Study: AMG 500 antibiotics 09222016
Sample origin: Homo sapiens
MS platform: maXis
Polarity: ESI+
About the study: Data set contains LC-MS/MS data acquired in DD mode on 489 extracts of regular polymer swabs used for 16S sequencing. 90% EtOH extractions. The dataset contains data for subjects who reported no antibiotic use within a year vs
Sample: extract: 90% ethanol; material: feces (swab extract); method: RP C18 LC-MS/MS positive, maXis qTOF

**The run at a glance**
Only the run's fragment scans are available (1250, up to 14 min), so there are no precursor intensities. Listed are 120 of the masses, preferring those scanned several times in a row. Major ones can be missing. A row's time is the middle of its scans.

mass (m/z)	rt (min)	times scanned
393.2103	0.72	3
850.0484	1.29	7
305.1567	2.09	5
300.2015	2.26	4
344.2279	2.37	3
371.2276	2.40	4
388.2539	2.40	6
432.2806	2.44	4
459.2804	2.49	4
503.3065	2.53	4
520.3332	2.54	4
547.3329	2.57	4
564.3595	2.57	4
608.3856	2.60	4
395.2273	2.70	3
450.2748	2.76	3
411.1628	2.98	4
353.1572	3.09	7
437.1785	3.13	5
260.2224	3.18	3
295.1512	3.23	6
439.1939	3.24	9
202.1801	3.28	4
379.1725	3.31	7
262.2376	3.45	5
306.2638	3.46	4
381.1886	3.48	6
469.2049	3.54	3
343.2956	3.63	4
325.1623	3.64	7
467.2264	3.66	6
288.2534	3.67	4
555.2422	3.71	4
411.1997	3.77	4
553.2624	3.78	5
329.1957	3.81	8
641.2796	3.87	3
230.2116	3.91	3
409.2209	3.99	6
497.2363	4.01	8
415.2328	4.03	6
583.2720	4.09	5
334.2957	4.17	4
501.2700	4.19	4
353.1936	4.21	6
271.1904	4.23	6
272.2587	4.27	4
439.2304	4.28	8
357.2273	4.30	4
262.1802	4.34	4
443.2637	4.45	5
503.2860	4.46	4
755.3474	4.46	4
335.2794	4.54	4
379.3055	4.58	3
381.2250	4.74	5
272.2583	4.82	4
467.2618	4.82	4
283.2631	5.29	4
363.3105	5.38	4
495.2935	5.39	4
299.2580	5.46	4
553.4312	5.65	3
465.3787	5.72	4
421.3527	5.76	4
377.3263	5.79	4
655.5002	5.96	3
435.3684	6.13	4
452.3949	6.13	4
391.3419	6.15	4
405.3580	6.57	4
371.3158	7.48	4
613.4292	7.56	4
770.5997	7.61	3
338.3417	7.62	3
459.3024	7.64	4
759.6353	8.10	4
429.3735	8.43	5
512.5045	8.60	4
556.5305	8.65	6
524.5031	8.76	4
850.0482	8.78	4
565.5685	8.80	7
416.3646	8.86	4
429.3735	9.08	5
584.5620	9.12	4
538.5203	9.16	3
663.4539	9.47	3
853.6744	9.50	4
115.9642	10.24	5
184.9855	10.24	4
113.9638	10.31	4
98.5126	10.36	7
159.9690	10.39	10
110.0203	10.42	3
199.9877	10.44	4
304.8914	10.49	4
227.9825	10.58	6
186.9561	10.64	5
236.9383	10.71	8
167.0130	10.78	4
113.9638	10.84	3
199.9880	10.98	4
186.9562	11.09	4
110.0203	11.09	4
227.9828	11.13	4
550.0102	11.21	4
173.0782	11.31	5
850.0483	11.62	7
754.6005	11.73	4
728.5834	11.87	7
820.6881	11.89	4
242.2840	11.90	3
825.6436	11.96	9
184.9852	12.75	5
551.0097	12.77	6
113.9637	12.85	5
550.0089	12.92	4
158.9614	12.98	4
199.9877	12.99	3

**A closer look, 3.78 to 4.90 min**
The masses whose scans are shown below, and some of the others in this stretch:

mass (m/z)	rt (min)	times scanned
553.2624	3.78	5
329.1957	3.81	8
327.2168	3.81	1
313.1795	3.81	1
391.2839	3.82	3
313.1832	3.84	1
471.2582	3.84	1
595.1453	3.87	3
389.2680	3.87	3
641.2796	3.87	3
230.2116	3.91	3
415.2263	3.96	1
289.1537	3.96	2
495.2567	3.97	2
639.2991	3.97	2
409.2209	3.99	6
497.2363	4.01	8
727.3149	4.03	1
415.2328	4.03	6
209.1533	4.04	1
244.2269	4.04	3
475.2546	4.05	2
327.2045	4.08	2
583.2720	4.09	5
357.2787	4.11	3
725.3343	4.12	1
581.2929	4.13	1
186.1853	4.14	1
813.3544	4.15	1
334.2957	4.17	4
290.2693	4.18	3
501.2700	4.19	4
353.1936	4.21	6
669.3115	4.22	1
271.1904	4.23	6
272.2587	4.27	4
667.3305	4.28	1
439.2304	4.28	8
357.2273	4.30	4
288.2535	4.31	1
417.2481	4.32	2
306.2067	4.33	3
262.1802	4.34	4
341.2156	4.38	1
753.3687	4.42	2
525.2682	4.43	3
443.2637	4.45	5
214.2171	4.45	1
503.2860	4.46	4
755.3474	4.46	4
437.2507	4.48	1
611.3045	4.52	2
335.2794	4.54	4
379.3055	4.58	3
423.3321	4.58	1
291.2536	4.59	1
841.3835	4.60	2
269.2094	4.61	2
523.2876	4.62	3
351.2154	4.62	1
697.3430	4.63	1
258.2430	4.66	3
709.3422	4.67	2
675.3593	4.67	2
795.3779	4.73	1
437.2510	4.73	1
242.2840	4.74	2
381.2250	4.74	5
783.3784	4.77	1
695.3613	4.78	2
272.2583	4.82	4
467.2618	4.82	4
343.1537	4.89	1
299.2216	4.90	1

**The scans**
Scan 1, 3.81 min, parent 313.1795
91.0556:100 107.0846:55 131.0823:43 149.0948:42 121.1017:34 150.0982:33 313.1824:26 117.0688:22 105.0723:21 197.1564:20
C20H25O3+; most likely C20H24O3 as [M+H]+. No structure assigned.

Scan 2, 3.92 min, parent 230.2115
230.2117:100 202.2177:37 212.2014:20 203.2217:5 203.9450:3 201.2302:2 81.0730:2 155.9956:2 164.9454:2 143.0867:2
C13H28NO2+; most likely C13H27NO2 as [M+H]+. No structure assigned. This scan alone may not settle the call.
Peak assignments:
  202.2177: C12H28NO+ (loss of CO)
  212.2014: C13H26NO+ (loss of H2O)
  230.2117: C13H28NO2+ precursor

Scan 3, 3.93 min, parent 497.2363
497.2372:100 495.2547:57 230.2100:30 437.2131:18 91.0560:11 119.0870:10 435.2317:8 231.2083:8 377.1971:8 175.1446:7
Ion formula probably C23H38NaO10+. This scan alone may not settle the call.

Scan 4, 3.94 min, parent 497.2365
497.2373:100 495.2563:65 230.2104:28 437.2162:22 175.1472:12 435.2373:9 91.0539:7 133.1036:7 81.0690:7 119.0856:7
Ion formula probably C23H38NaO10+. This scan alone may not settle the call.

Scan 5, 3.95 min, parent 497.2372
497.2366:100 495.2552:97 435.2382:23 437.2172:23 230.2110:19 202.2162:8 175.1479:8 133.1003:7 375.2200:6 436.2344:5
Ion formula probably C23H38NaO10+. This scan alone may not settle the call.

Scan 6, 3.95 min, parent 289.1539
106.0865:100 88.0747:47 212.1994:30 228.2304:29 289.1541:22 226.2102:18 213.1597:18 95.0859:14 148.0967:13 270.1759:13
By mass alone: 148.0967 C6H14NO3+, 106.0865 C4H12NO2+, 95.0859 C7H11+, 88.0747 C4H10NO+. Tentative formulas, best first: C16H21N2O3+, score 0.46. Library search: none.

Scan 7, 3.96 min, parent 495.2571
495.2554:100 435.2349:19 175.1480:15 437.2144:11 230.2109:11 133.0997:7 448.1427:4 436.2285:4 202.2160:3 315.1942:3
Ion formula probably C24H40NaO9+. This scan alone may not settle the call.
Peak assignments:
  175.1480: C13H19+
  315.1942: C18H28NaO3+ (loss of C6H12O6)
  435.2349: C22H36NaO7+ (loss of C2H4O2)
  495.2554: C24H40NaO9+ precursor

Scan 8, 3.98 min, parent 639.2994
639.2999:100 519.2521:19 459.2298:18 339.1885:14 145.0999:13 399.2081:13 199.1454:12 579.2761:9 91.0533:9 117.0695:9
Ion formula probably C30H48NaO13+.

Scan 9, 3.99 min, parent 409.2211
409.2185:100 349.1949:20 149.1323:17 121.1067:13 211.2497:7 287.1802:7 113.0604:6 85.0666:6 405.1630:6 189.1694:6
Ion formula probably C20H34NaO7+. This scan alone may not settle the call.

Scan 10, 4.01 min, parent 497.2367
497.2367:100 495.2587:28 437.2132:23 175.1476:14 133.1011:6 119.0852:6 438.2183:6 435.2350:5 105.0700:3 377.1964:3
Ion formula probably C23H38NaO10+.
Peak assignments:
  105.0700: C8H9+
  119.0852: C9H11+
  133.1011: C10H13+
  175.1476: C13H19+
  377.1964: C21H29O6+
  435.2350: C22H36NaO7+ (loss of CH2O3)
  437.2132: C21H34NaO8+ (loss of C2H4O2)
  497.2367: C23H38NaO10+ precursor

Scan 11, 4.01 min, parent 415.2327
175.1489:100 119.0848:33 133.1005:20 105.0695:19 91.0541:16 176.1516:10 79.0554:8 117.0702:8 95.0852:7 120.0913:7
C21H35O8+; most likely C21H34O8 as [M+H]+. No structure assigned.
Ranked candidates for C21H34O8 [M+H]+:
  0.11 CC(=O)OC(C)C=CC1=C(C)CC(OC2OC(CO)C(O)C(O)C2O)CC1(C)C (in silico)
  0.89 something else
Peak assignments:
  91.0541: C7H7+
  95.0852: C7H11+
  105.0695: C8H9+
  117.0702: C9H9+
  119.0848: C9H11+
  133.1005: C10H13+
  175.1489: C13H19+

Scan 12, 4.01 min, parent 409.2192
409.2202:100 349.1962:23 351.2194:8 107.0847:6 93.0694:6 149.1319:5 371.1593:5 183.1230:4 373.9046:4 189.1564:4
Ion formula probably C20H34NaO7+.

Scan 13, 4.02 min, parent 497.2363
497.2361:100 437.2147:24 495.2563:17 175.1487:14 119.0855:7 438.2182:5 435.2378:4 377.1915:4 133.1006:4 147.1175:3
Ion formula probably C23H38NaO10+.
Peak assignments:
  119.0855: C9H11+
  133.1006: C10H13+
  147.1175: C11H15+
  175.1487: C13H19+
  377.1915: C19H30NaO6+ (loss of C4H8O4)
  435.2378: C22H36NaO7+ (loss of CH2O3)
  437.2147: C21H34NaO8+ (loss of C2H4O2)
  497.2361: C23H38NaO10+ precursor

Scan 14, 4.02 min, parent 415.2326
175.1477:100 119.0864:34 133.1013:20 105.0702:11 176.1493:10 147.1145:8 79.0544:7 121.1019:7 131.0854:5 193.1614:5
C21H35O8+; most likely C21H34O8 as [M+H]+. No structure assigned.
Ranked candidates for C21H34O8 [M+H]+:
  0.11 CC(=O)OC(C)C=CC1=C(C)CC(OC2OC(CO)C(O)C(O)C2O)CC1(C)C (in silico)
  0.89 something else
Peak assignments:
  79.0544: C6H7+
  105.0702: C8H9+
  119.0864: C9H11+
  121.1019: C9H13+
  131.0854: C10H11+
  133.1013: C10H13+
  175.1477: C13H19+

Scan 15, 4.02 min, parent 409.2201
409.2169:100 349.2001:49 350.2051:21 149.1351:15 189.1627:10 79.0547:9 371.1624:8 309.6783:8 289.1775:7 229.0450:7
Ion formula probably C20H34NaO7+.
Peak assignments:
  79.0547: C6H7+
  189.1627: C14H21+
  289.1775: C16H26NaO3+ (loss of C4H8O4)
  409.2169: C20H34NaO7+ precursor

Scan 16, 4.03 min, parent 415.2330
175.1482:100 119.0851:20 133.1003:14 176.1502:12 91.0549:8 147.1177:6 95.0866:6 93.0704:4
C21H35O8+; most likely C21H34O8 as [M+H]+. No structure assigned.
Ranked candidates for C21H34O8 [M+H]+:
  0.11 CC(=O)OC(C)C=CC1=C(C)CC(OC2OC(CO)C(O)C(O)C2O)CC1(C)C (in silico)
  0.89 something else
Peak assignments:
  91.0549: C7H7+
  93.0704: C7H9+
  119.0851: C9H11+
  133.1003: C10H13+
  147.1177: C11H15+
  175.1482: C13H19+

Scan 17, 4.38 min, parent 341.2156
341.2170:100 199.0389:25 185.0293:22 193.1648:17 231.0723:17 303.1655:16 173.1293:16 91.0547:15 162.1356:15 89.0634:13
By mass alone: 91.0547 C7H7+. Commonly read as 91.0547 (benzyl or tropylium), though other structures fit. Formula: undetermined. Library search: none.

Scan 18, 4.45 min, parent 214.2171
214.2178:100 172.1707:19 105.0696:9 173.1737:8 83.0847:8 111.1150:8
Ion formula probably C13H28NO+. This scan alone may not settle the call.

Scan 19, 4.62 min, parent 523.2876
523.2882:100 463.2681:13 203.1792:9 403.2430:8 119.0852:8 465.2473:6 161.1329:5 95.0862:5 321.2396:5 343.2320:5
Ion formula probably C26H44NaO9+.
Peak assignments:
  95.0862: C7H11+
  119.0852: C9H11+
  161.1329: C12H17+
  203.1792: C15H23+
  321.2396: C18H34NaO3+
  403.2430: C22H36NaO5+ (loss of C4H8O4)
  523.2882: C26H44NaO9+ precursor

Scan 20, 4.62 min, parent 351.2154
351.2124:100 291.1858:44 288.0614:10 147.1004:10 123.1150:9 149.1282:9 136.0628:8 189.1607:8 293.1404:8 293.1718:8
By mass alone: 149.1282 C6H17N2O2+. Formula: undetermined. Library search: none.

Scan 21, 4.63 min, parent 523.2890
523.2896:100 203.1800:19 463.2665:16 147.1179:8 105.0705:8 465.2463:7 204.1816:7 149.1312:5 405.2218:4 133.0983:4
Ion formula probably C26H44NaO9+. This scan alone may not settle the call.
Peak assignments:
  105.0705: C8H9+
  203.1800: C15H23+
  405.2218: C21H34NaO6+ (loss of C5H10O3)
  463.2665: C24H40NaO7+ (loss of C2H4O2)
  523.2896: C26H44NaO9+ precursor

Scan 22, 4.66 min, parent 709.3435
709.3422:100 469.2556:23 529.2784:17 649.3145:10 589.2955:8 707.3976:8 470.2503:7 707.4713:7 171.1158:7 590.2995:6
Ion formula probably C34H54NaO14+. This scan alone may not settle the call.

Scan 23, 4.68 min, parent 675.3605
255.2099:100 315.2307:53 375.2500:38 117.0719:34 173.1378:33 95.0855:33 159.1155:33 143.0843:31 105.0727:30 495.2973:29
Neutral losses: C6H12O6 to 495.2973. By mass alone: 95.0855 C7H11+. Formula: undetermined. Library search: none.

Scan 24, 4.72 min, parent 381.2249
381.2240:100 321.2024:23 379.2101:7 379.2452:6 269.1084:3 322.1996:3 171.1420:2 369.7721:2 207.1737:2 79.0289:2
Ion formula probably C19H34NaO6+.

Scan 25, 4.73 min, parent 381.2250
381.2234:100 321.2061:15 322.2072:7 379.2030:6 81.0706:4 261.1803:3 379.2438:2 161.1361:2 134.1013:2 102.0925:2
Ion formula probably C19H34NaO6+.

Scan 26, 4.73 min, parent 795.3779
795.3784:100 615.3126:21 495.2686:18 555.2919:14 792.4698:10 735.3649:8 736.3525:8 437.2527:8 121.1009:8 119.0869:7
Neutral losses: C6H12O6 to 615.3126. By mass alone: 121.1009 C9H13+. Formula: undetermined. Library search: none.

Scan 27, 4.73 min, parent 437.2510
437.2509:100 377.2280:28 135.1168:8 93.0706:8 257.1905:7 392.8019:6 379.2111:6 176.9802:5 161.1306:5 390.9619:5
Ion formula probably C22H38NaO7+.

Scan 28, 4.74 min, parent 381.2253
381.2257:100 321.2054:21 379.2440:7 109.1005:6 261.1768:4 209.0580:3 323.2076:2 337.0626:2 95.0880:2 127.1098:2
Ion formula probably C19H34NaO6+. This scan alone may not settle the call.
Peak assignments:
  109.1005: C8H13+
  381.2257: C19H34NaO6+ precursor

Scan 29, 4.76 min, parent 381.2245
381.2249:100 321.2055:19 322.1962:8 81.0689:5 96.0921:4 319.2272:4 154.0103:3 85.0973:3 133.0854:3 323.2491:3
Ion formula probably C19H34NaO6+. This scan alone may not settle the call.

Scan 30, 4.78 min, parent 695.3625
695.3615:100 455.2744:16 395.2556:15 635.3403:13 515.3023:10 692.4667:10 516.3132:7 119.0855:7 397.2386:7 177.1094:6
Neutral losses: C2H4O2 to 635.3403. By mass alone: 119.0855 C9H11+. Formula: undetermined. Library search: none.

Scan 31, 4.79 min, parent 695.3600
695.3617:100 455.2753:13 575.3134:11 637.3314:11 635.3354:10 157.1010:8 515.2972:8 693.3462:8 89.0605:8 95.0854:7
Neutral losses: C2H4O2 to 635.3354, C6H12O6 to 515.2972. By mass alone: 157.1010 C12H13+, 95.0854 C7H11+, 89.0605 C4H9O2+. Commonly read as 89.0605 (polyethylene glycol unit), though other structures fit. Formula: undetermined. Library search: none.

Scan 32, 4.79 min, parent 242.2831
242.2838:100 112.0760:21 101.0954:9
Ion formula probably C16H36N+. This scan alone may not settle the call.

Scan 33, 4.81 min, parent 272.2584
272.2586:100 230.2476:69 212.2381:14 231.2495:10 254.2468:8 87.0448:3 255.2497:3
[M+H]+ of C16H33NO2; a weak lead is N-dodecyl-N-(2-hydroxyethyl)acetamide, CCCCCCCCCCCCN(CCO)C(C)=O or something close to it. Class: Carboxylic acids and derivatives.
Peak assignments:
  87.0448: C4H7O2+ (loss of C12H27N)
  212.2381: C14H30N+ (loss of C2H4O2)
  230.2476: C14H32NO+ (loss of C2H2O)
  254.2468: C16H32NO+ (loss of H2O)
  272.2586: C16H34NO2+ precursor

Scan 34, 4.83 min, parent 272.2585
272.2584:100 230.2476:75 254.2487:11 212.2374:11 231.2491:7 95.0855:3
[M+H]+ of C16H33NO2; a weak lead is N-dodecyl-N-(2-hydroxyethyl)acetamide, CCCCCCCCCCCCN(CCO)C(C)=O or something close to it. Class: Carboxylic acids and derivatives.
Peak assignments:
  95.0855: C7H11+
  212.2374: C14H30N+ (loss of C2H4O2)
  230.2476: C14H32NO+ (loss of C2H2O)
  254.2487: C16H32NO+ (loss of H2O)
  272.2584: C16H34NO2+ precursor

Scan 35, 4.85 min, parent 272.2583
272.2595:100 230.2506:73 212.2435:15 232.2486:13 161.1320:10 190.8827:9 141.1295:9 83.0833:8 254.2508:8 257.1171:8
Composition C16H34NO2+; not identified further.

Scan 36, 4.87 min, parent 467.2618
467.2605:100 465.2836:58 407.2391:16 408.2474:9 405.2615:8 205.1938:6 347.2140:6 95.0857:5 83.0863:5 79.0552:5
Ion formula probably C23H40NaO8+.

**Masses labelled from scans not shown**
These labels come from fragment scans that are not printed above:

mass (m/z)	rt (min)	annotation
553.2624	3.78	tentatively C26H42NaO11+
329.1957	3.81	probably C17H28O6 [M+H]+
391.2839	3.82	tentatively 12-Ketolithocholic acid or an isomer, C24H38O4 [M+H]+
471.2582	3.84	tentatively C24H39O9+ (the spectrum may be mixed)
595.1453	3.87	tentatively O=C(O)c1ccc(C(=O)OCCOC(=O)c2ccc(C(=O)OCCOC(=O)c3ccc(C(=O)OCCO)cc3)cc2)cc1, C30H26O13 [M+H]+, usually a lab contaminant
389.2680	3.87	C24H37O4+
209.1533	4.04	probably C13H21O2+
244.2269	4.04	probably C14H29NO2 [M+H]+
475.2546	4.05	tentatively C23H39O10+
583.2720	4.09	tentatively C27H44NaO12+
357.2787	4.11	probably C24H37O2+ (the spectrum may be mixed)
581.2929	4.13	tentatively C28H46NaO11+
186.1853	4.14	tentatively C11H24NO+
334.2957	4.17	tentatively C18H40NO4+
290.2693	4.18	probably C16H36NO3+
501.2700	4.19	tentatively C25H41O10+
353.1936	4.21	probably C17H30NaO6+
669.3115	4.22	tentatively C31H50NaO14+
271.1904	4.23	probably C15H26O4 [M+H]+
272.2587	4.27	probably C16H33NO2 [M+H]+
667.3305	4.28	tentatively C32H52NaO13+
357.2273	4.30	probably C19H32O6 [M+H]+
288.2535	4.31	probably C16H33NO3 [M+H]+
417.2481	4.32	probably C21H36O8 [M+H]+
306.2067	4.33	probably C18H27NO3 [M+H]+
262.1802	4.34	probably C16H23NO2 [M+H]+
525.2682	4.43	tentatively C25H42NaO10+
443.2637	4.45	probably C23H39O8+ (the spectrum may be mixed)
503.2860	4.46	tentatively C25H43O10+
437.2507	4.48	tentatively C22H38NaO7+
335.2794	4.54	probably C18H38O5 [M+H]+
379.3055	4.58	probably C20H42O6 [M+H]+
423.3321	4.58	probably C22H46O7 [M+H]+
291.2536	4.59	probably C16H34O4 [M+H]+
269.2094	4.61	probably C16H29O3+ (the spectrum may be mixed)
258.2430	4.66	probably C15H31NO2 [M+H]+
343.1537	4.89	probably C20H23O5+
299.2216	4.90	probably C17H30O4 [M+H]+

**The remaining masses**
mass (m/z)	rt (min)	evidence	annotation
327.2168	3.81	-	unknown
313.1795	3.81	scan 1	probably C20H24O3 [M+H]+
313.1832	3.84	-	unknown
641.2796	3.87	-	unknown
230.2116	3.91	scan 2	probably C13H27NO2 [M+H]+
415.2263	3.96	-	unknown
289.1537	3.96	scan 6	unknown
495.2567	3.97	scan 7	tentatively C24H40NaO9+
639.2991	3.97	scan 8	tentatively C30H48NaO13+
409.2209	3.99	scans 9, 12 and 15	tentatively C20H34NaO7+
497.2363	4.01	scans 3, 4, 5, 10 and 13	tentatively C23H38NaO10+
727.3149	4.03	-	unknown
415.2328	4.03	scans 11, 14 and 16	probably C21H34O8 [M+H]+
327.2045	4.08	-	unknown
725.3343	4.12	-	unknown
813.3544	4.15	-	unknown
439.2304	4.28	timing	probably [M+Na]+ of the molecule that gives 417.2481 (C21H36O8)
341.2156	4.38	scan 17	unknown
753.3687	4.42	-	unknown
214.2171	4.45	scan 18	tentatively C13H28NO+
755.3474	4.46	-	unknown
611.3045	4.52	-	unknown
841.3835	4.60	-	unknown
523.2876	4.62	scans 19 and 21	tentatively C26H44NaO9+
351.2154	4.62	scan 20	unknown
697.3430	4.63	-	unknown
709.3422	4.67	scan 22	tentatively C34H54NaO14+
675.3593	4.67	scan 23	unknown
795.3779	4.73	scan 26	unknown
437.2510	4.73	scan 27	tentatively C22H38NaO7+
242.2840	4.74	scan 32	tentatively C16H36N+
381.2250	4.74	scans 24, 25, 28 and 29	tentatively C19H34NaO6+
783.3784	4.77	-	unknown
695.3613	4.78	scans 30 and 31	unknown
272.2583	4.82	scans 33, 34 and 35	tentatively N-dodecyl-N-(2-hydroxyethyl)acetamide or an isomer, C16H33NO2 [M+H]+, usually a lab contaminant
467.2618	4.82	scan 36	tentatively C23H40NaO8+

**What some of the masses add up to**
- At 4.32 min, 2 masses probably come from one molecule, C21H36O8: 417.2481 [M+H]+ and 439.2304 [M+Na]+.